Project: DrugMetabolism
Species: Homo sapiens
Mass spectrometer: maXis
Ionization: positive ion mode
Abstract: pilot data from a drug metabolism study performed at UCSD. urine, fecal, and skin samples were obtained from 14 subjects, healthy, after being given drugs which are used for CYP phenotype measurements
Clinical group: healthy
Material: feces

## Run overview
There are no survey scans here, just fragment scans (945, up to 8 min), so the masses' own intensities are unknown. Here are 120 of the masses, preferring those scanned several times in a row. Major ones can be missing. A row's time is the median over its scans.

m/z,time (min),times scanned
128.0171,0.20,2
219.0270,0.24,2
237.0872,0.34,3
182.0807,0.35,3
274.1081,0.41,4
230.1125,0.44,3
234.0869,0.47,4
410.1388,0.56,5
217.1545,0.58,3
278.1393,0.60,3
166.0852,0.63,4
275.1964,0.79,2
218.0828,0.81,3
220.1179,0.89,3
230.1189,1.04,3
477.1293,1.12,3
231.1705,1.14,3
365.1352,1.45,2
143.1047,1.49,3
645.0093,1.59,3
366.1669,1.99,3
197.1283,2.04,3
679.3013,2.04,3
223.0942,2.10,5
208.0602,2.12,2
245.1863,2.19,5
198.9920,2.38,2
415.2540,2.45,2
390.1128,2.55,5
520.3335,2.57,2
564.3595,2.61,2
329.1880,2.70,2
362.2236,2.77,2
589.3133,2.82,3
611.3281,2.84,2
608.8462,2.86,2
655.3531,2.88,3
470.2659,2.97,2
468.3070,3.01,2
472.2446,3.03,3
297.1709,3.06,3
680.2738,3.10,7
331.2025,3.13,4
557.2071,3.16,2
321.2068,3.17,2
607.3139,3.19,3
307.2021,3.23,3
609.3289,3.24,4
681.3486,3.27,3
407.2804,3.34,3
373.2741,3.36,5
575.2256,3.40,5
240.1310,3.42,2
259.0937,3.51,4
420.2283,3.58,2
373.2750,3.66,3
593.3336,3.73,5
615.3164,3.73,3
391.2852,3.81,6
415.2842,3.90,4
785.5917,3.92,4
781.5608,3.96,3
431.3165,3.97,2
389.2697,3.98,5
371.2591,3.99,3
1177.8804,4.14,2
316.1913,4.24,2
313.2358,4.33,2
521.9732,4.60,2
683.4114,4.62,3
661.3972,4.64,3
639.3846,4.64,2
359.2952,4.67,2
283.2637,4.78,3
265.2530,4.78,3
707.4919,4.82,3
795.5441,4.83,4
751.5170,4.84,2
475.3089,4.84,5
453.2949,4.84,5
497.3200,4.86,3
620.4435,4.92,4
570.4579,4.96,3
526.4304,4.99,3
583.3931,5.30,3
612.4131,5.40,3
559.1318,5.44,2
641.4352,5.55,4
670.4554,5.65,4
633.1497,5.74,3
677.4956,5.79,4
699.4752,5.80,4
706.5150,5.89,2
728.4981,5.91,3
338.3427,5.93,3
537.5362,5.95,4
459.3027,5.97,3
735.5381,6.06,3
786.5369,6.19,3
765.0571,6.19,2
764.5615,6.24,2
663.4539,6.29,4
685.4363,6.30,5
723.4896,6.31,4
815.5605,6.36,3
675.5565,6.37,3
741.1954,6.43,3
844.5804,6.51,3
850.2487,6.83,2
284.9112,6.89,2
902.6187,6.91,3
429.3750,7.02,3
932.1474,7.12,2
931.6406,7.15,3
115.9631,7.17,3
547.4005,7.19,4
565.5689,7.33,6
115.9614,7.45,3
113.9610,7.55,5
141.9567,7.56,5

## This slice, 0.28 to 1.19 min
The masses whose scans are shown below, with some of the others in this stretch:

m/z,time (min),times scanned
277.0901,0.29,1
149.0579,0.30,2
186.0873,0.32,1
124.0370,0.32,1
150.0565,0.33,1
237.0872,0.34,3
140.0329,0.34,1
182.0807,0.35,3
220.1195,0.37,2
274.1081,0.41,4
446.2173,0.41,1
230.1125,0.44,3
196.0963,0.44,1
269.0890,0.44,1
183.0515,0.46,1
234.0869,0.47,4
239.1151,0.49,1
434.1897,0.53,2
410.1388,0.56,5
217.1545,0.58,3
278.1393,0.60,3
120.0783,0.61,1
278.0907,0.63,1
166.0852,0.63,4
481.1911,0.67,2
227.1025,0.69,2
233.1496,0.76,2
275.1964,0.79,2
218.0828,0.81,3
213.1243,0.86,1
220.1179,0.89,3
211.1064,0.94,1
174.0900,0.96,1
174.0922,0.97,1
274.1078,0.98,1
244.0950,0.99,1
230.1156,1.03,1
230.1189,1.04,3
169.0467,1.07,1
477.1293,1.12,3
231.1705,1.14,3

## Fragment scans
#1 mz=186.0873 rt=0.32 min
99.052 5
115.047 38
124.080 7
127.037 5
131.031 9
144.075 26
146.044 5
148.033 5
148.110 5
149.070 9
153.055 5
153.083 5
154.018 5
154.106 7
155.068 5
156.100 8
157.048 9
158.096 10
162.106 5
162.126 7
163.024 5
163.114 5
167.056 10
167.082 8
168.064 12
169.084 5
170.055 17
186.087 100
Losses from the precursor: C2H2O to 144.075.

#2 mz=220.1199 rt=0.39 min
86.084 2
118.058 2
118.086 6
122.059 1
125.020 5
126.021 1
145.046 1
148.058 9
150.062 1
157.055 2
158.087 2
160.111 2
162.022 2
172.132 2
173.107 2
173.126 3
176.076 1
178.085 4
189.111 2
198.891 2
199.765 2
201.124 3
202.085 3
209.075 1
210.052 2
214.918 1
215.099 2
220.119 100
Ion formula C10H14N5O+; adduct and structure open. This scan alone may not settle the call.

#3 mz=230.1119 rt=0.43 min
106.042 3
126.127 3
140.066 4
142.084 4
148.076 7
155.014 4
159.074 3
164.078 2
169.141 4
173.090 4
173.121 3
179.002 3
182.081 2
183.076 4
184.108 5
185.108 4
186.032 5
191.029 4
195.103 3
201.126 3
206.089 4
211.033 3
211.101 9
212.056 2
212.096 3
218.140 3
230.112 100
Losses from the precursor: CH2O2 to 184.108.

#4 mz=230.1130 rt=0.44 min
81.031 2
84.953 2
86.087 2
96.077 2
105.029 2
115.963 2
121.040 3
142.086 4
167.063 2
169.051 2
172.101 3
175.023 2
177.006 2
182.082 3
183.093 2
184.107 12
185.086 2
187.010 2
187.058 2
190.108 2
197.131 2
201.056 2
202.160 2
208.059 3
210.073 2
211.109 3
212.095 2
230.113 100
Losses from the precursor: CH2O2 to 184.107. Candidate ion formulas, none certain: C9H16N3O4+, score 0.27.

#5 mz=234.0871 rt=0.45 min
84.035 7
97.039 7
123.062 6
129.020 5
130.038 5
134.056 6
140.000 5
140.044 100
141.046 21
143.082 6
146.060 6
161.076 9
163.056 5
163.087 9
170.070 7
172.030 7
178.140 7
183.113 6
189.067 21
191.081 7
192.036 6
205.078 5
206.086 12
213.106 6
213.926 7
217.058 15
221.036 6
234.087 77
Losses from the precursor: NH3 to 217.058. Ion formula probably C11H12N3O3+.

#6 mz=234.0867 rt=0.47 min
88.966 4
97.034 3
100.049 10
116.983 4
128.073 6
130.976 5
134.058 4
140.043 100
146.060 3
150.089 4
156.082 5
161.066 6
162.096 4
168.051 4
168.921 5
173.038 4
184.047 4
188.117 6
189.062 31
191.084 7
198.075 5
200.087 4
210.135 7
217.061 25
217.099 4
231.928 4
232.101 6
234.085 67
Losses from the precursor: NH3 to 217.061. By mass alone: 100.049 C3H6N3O+.

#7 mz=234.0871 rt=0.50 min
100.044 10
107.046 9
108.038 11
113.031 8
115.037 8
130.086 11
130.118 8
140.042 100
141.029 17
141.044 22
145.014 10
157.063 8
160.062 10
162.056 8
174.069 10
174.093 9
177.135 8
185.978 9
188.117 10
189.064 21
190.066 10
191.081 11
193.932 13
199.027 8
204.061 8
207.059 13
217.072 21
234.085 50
Losses from the precursor: HNCO to 191.081, CH3NO to 189.064.

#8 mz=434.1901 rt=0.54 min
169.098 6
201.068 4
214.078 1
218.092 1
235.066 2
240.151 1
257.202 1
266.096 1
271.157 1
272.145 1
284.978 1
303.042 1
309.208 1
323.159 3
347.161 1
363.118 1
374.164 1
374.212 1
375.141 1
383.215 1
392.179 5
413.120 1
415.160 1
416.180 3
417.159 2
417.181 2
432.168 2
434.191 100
Losses from the precursor: NH3 to 417.159, H2O to 416.180, C2H2O to 392.179. Candidate ion formulas, none certain: C19H29N3NaO7+, score 0.25; C22H26F2N3O4+, score 0.08.

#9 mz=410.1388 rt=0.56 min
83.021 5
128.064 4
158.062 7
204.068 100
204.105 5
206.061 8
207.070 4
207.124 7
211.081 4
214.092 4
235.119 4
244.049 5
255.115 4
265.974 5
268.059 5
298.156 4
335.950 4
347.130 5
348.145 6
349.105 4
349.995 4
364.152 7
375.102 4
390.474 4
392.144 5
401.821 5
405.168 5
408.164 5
Candidate ion formulas, none certain: C18H24N3O6S+, score 0.11.

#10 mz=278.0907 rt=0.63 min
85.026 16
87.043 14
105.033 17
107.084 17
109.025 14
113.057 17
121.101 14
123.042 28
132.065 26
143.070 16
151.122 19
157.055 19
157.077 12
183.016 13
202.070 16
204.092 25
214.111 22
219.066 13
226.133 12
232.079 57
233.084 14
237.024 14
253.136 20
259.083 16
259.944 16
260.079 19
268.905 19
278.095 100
Losses from the precursor: H2O to 260.079. By mass alone: 132.065 C5H10NO3+, 87.043 C4H7O2+.

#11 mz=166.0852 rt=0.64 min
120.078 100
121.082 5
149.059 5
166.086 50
Losses from the precursor: CH2O2 to 120.078. Ion formula probably C9H12NO2+. This scan alone may not settle the call.

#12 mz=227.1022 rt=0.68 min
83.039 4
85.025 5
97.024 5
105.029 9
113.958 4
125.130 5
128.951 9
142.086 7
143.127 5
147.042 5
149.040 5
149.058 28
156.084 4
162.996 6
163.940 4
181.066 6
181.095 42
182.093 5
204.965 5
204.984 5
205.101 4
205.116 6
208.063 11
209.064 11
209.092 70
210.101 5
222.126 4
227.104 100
Losses from the precursor: H2O to 209.092, CH2O2 to 181.095. Fragment formulas: 209.092 C10H13N2O3+, 181.095 C9H13N2O2+. Ion formula probably C10H15N2O4+.
Candidates for C10H14N2O4 [M+H]+, with the chance of each: Carbidopa, CC(Cc1ccc(O)c(O)c1)(NN)C(=O)O, p=0.07 | Cyclo(Pro-Glu), O=C(O)CCC1NC(=O)C2CCCN2C1=O, p=0.04 | something else, p=0.89

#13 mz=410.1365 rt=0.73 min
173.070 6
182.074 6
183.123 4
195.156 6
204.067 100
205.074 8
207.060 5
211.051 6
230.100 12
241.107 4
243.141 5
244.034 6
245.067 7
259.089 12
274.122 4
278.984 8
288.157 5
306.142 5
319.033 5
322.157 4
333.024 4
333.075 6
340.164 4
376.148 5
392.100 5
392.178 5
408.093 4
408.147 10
Candidate ion formulas, none certain: C18H24N3O6S+, score 0.14.

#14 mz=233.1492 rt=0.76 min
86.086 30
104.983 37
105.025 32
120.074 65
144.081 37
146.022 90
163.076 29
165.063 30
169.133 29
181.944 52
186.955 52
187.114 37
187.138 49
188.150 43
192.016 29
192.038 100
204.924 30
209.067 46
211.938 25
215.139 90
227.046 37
Losses from the precursor: H2O to 215.139, CH2O2 + H2O to 169.133. Ion formula probably C10H21N2O4+. This scan alone may not settle the call.

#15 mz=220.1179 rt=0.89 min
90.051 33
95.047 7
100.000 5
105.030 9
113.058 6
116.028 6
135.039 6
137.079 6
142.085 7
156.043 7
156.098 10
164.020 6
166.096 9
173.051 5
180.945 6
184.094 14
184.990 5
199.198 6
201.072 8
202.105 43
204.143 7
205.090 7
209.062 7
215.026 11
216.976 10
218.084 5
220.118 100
Fragments: 202.105 C9H16NO4+, 142.085 C7H12NO2+, 137.079 C5H13O4+, 113.058 C6H9O2+, 95.047 C6H7O+. Ion C9H18NO5+, likely [M+H]+ of C9H17NO5; structure open.

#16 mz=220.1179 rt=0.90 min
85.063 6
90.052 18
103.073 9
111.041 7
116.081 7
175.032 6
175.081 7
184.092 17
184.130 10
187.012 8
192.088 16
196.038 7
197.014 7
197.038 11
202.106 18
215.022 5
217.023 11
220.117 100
Losses from the precursor: H2O to 202.106. Ion C9H18NO5+, likely [M+H]+ of C9H17NO5; structure open.

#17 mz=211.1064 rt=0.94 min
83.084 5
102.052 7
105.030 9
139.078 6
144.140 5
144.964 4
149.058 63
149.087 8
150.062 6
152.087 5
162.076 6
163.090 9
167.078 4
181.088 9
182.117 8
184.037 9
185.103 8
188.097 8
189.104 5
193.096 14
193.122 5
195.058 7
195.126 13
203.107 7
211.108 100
Losses from the precursor: H2O to 193.096. Candidate ion formulas, none certain: C10H15N2O3+, score 0.62. The first would be C10H14N2O3 as [M+H]+. If C10H15N2O3+: peaks explained: 193.096 C10H13N2O2+, 149.058 C9H9O2+, 105.030 C2H5N2O3+, 83.084 C6H11+.

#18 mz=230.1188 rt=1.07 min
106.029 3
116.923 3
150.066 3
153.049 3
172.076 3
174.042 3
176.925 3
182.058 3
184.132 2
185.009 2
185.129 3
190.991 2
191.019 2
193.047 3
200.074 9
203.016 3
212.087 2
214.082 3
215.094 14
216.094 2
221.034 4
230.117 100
Ion formula probably C14H16NO2+. This spectrum alone may not be enough to confirm it.

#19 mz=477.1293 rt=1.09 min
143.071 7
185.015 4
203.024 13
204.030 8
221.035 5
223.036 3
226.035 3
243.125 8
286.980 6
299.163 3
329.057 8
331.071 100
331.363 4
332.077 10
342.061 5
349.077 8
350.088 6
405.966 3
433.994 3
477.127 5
Reads as metal adduct ion. This scan alone may not settle the call.

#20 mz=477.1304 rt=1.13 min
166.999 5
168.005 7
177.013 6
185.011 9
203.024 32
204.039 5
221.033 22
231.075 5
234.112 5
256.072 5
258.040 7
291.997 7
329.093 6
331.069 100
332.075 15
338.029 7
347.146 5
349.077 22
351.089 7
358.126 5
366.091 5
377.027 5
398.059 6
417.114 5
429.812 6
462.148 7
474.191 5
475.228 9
Reads as metal adduct ion. This scan alone may not settle the call.

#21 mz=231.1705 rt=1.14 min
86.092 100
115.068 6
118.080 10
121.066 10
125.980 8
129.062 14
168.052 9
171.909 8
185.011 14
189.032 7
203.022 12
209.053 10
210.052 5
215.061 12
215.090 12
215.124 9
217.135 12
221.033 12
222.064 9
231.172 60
Ion formula probably C11H23N2O3+. This scan alone may not settle the call.

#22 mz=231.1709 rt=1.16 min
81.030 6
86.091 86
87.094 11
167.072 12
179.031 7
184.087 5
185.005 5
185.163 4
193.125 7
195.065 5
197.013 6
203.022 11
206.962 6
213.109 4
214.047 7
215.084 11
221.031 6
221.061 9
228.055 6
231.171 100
Ion formula probably C11H23N2O3+. This scan alone may not settle the call.

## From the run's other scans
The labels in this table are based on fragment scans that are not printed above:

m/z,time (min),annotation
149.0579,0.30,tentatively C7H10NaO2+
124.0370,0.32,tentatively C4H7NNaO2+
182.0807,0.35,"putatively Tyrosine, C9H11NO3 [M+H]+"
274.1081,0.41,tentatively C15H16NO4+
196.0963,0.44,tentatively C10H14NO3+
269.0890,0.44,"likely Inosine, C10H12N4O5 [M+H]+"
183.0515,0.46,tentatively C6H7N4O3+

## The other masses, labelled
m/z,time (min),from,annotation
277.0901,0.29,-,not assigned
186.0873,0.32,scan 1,not assigned
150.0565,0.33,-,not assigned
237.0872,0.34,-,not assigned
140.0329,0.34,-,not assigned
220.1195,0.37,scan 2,probably C10H14N5O+
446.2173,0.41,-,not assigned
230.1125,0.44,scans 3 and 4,not assigned
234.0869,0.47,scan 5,tentatively C11H12N3O3+
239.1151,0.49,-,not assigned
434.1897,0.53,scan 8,not assigned
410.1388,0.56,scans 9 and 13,not assigned
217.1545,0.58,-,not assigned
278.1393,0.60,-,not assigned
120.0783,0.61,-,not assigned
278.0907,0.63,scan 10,not assigned
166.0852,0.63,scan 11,tentatively C9H12NO2+
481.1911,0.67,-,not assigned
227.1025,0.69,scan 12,tentatively C10H15N2O4+
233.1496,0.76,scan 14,tentatively C10H21N2O4+
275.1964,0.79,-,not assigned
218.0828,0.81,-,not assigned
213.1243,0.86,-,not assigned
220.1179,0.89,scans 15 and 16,probably C9H17NO5 [M+H]+
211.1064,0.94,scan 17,not assigned
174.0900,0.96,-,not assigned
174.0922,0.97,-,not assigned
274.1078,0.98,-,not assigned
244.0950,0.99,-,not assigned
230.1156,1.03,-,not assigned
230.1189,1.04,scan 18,tentatively C14H16NO2+
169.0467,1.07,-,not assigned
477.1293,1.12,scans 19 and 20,probably a metal adduct ion
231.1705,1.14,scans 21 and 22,tentatively C11H23N2O3+